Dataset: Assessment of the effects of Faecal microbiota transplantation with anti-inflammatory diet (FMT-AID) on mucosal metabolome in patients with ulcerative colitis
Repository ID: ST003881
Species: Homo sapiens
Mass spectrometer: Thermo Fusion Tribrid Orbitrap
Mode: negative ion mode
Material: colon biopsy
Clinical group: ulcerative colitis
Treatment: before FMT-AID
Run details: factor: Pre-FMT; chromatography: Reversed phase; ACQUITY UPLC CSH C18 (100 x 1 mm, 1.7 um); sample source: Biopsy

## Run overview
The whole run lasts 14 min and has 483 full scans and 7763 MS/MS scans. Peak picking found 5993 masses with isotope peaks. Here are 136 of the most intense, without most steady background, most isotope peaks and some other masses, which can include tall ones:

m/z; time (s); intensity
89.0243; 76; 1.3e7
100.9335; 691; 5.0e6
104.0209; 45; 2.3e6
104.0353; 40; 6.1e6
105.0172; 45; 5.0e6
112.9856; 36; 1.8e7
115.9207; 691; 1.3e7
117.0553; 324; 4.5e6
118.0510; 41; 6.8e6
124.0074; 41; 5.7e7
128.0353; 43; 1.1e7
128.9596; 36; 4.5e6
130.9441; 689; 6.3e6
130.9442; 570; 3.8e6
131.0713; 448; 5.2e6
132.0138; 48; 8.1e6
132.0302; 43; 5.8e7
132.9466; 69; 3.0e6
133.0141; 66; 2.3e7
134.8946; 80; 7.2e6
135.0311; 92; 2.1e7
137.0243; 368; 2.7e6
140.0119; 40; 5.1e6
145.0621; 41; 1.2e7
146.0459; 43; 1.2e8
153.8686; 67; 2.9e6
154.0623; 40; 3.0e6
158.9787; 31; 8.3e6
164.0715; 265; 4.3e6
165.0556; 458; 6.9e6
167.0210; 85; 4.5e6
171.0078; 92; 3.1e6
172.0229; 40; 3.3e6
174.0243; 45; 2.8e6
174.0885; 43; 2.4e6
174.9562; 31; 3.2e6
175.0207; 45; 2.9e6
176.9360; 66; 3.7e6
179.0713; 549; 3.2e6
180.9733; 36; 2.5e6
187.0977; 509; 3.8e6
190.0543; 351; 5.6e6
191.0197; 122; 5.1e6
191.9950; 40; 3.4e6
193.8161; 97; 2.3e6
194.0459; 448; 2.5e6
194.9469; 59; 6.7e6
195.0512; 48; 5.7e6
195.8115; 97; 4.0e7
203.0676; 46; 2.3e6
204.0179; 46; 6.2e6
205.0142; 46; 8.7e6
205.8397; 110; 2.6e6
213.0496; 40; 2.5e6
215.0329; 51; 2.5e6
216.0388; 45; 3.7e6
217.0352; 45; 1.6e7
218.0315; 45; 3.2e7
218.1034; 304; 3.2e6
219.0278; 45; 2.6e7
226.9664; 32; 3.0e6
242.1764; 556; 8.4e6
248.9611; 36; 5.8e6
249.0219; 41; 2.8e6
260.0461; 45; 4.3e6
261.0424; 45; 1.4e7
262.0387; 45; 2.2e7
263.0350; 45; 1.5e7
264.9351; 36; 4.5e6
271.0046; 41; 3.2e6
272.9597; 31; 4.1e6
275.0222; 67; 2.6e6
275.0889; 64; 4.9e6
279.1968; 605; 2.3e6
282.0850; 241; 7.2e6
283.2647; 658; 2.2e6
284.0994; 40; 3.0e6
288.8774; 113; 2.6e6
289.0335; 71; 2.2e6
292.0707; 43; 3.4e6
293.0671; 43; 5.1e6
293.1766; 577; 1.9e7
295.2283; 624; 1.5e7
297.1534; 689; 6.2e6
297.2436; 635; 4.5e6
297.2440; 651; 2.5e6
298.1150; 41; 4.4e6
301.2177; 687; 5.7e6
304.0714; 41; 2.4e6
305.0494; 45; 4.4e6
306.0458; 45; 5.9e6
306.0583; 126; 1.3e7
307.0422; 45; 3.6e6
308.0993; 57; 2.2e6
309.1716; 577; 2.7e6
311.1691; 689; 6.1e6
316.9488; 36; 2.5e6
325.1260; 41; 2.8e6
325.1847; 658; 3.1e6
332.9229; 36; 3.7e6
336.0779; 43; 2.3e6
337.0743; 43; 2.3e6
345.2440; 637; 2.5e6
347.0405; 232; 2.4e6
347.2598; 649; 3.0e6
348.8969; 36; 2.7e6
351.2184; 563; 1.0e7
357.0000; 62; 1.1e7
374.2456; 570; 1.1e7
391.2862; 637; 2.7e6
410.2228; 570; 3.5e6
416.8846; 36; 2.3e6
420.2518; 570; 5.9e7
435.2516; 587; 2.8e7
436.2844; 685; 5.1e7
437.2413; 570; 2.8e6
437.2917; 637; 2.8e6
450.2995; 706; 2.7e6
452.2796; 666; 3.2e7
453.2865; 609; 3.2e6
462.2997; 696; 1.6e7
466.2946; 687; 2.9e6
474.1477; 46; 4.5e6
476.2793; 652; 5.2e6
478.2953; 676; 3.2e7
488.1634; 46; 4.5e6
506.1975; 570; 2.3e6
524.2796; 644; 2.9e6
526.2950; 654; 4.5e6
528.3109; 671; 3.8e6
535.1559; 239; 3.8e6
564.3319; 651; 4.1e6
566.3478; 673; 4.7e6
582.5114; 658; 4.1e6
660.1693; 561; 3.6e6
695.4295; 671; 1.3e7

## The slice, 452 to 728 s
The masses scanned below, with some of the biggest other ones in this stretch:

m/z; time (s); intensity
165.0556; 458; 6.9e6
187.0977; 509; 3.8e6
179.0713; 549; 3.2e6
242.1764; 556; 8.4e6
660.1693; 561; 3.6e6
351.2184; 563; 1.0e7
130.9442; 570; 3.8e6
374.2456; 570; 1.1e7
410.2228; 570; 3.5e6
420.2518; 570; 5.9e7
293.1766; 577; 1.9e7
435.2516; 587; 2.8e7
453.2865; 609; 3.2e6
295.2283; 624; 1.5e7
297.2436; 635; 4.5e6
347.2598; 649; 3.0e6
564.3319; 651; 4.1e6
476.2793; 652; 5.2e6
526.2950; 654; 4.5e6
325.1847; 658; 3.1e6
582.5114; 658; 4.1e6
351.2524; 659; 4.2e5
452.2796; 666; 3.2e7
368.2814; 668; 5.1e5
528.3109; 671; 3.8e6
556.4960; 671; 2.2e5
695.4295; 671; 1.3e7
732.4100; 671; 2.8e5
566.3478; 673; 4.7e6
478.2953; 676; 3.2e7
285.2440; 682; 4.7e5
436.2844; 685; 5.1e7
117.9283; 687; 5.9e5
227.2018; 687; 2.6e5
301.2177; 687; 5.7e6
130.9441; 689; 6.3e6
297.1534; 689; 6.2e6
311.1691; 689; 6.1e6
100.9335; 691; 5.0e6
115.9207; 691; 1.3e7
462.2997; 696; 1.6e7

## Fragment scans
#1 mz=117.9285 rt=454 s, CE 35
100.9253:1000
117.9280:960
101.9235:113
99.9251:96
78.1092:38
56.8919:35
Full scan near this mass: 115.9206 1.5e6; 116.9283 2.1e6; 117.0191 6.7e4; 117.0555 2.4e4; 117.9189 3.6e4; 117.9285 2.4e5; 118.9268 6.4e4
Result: Reads as inorganic or metal-containing ion. A better scan would help confirm this. (p = 0.78)

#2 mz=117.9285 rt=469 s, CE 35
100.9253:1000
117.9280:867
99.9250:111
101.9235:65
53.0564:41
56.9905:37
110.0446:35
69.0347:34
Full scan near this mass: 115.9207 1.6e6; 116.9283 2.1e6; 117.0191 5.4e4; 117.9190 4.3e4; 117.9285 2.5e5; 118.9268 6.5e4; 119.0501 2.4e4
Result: Reads as inorganic or metal-containing ion. A better scan would help confirm this. (p = 0.78)

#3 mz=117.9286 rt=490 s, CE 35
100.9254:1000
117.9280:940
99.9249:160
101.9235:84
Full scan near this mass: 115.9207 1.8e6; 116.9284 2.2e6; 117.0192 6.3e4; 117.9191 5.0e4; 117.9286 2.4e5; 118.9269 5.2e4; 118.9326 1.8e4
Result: Reads as inorganic or metal-containing ion. A better scan would help confirm this. (p = 0.78)

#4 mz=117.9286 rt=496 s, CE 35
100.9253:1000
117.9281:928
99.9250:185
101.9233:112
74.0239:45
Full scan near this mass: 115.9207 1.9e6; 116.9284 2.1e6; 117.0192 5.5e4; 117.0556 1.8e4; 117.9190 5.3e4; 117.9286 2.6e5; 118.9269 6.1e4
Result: Reads as inorganic or metal-containing ion. A better scan would help confirm this. (p = 0.78)

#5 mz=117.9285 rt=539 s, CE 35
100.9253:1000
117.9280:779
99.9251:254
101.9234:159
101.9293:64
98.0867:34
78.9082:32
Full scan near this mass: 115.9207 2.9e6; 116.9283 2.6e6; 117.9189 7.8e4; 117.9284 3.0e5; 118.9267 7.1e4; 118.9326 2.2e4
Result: Reads as inorganic or metal-containing ion. A better scan would help confirm this. (p = 0.78)

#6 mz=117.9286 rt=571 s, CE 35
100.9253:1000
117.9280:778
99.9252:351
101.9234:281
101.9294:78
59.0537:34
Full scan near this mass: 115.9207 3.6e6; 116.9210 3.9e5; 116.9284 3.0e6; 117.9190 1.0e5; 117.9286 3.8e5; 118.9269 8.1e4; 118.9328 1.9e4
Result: Reads as inorganic or metal-containing ion. A better scan would help confirm this. (p = 0.78)

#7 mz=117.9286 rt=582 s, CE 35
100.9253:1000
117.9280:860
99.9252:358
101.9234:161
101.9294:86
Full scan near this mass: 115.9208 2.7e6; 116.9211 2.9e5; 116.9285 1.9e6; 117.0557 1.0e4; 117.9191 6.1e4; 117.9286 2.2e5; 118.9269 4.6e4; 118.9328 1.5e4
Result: Reads as inorganic or metal-containing ion. A better scan would help confirm this. (p = 0.78)

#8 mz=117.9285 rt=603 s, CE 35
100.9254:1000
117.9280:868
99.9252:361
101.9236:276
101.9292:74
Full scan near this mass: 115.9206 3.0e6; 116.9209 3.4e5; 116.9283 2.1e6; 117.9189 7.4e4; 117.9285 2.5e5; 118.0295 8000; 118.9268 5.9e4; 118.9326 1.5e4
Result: Reads as inorganic or metal-containing ion. A better scan would help confirm this. (p = 0.78)

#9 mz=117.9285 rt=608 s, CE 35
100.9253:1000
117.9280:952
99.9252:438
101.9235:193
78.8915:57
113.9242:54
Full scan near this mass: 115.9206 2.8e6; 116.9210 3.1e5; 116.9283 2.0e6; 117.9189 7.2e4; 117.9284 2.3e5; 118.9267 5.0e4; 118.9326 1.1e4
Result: Reads as inorganic or metal-containing ion. A better scan would help confirm this. (p = 0.78)

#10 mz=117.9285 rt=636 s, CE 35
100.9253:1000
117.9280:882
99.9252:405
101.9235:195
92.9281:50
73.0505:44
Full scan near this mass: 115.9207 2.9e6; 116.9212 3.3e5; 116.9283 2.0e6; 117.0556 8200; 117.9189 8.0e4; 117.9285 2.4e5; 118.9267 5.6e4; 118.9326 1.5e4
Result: Reads as inorganic or metal-containing ion. A better scan would help confirm this. (p = 0.78)

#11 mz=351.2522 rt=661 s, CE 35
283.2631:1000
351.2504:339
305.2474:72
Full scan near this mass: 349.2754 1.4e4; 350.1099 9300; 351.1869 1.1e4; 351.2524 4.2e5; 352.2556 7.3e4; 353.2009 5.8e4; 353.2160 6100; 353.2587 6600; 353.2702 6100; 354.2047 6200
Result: Best ion formula, uncertain: C19H36NaO4-. This ion alone may not settle the call. (p = 0.90).
Peak assignments:
351.2504 C19H36NaO4- precursor
283.2631 C18H35O2- loss of CHNaO2

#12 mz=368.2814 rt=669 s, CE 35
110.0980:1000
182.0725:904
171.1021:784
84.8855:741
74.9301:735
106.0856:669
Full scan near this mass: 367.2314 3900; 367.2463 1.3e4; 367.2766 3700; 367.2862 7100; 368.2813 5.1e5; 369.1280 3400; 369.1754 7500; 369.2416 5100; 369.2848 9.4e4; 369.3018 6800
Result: Best ion formula, uncertain: C21H38NO4-.

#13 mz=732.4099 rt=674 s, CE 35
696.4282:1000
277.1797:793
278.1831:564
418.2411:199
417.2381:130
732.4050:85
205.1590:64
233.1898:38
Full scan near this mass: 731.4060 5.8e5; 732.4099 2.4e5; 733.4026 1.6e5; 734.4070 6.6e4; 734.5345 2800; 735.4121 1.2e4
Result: Best ion formula, uncertain: C40H60ClN2O8-. What was isolated is the M+1 isotope of that ion. (p = 0.75)

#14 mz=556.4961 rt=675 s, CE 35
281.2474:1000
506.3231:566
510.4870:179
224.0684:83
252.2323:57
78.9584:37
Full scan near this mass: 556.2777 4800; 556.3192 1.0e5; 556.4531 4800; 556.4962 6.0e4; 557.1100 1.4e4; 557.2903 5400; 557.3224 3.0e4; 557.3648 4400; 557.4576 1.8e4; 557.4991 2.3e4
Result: Best ion formula, uncertain: C33H66NO5-. (p = 0.85) The spectrum may be mixed.
Peak assignments:
510.4870 C32H64NO3- loss of CH2O2
281.2474 C18H33O2-
252.2323 C16H30NO-

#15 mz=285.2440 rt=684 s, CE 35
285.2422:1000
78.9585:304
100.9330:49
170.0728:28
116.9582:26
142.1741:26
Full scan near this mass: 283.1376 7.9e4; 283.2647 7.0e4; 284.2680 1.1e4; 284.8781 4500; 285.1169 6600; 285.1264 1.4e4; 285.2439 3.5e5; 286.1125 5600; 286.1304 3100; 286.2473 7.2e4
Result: Best ion formula, uncertain: C17H33O3-.

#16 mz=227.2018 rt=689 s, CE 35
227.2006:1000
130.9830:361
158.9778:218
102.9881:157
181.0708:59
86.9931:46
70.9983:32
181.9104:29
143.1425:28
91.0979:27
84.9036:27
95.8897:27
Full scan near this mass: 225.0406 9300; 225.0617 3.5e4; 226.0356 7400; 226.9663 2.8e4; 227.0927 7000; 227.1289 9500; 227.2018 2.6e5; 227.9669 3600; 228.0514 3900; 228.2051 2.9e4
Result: Best ion formula, uncertain: C14H27O2-. May be an in-source fragment.

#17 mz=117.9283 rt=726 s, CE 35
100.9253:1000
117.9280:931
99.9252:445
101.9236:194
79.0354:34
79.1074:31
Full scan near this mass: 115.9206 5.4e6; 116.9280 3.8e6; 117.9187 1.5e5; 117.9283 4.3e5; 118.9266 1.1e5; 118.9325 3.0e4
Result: Reads as inorganic or metal-containing ion. A better scan would help confirm this. (p = 0.78)

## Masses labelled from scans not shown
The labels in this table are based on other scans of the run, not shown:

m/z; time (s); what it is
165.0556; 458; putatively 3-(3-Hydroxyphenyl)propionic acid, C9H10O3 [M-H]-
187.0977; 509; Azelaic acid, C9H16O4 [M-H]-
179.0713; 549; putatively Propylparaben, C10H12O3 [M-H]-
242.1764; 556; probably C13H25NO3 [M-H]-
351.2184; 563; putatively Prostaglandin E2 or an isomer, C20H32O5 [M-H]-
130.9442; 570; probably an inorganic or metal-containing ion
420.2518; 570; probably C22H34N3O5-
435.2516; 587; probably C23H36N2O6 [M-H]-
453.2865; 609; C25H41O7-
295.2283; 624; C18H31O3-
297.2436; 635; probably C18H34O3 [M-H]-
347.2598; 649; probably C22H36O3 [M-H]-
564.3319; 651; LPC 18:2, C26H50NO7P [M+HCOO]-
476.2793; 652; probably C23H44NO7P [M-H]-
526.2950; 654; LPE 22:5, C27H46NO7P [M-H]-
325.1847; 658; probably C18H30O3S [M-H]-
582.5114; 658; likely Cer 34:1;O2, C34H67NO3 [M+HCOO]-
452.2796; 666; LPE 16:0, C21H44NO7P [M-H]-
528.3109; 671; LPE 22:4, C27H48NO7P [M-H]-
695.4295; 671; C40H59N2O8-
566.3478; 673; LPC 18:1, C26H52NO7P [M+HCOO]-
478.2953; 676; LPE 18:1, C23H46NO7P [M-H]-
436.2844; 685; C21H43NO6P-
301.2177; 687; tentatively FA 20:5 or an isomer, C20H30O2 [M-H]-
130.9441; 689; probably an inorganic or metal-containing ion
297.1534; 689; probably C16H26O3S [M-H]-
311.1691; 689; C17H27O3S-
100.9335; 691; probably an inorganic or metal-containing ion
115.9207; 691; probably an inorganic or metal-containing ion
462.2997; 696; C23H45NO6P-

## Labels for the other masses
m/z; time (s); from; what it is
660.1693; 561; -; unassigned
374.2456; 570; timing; probably [M-H]- of the molecule that gives 420.2518 (C21H33N3O3)
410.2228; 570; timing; probably [M+Cl]- of the molecule that gives 420.2518 (C21H33N3O3)
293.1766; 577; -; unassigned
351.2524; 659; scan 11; tentatively C19H36NaO4-
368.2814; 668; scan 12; tentatively C21H38NO4-
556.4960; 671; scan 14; tentatively C33H66NO5- (the spectrum may be mixed)
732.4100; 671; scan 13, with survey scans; probably an isotope peak of 731.4062
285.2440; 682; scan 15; tentatively C17H33O3-
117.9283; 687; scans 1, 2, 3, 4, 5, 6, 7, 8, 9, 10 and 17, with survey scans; probably an isotope peak of 115.9207
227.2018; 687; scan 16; tentatively C14H27O2-

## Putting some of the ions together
- At 570 s, 3 masses probably come from one molecule, C21H33N3O3: 420.2518 [M+HCOO]-, 374.2456 [M-H]- and 410.2228 [M+Cl]-.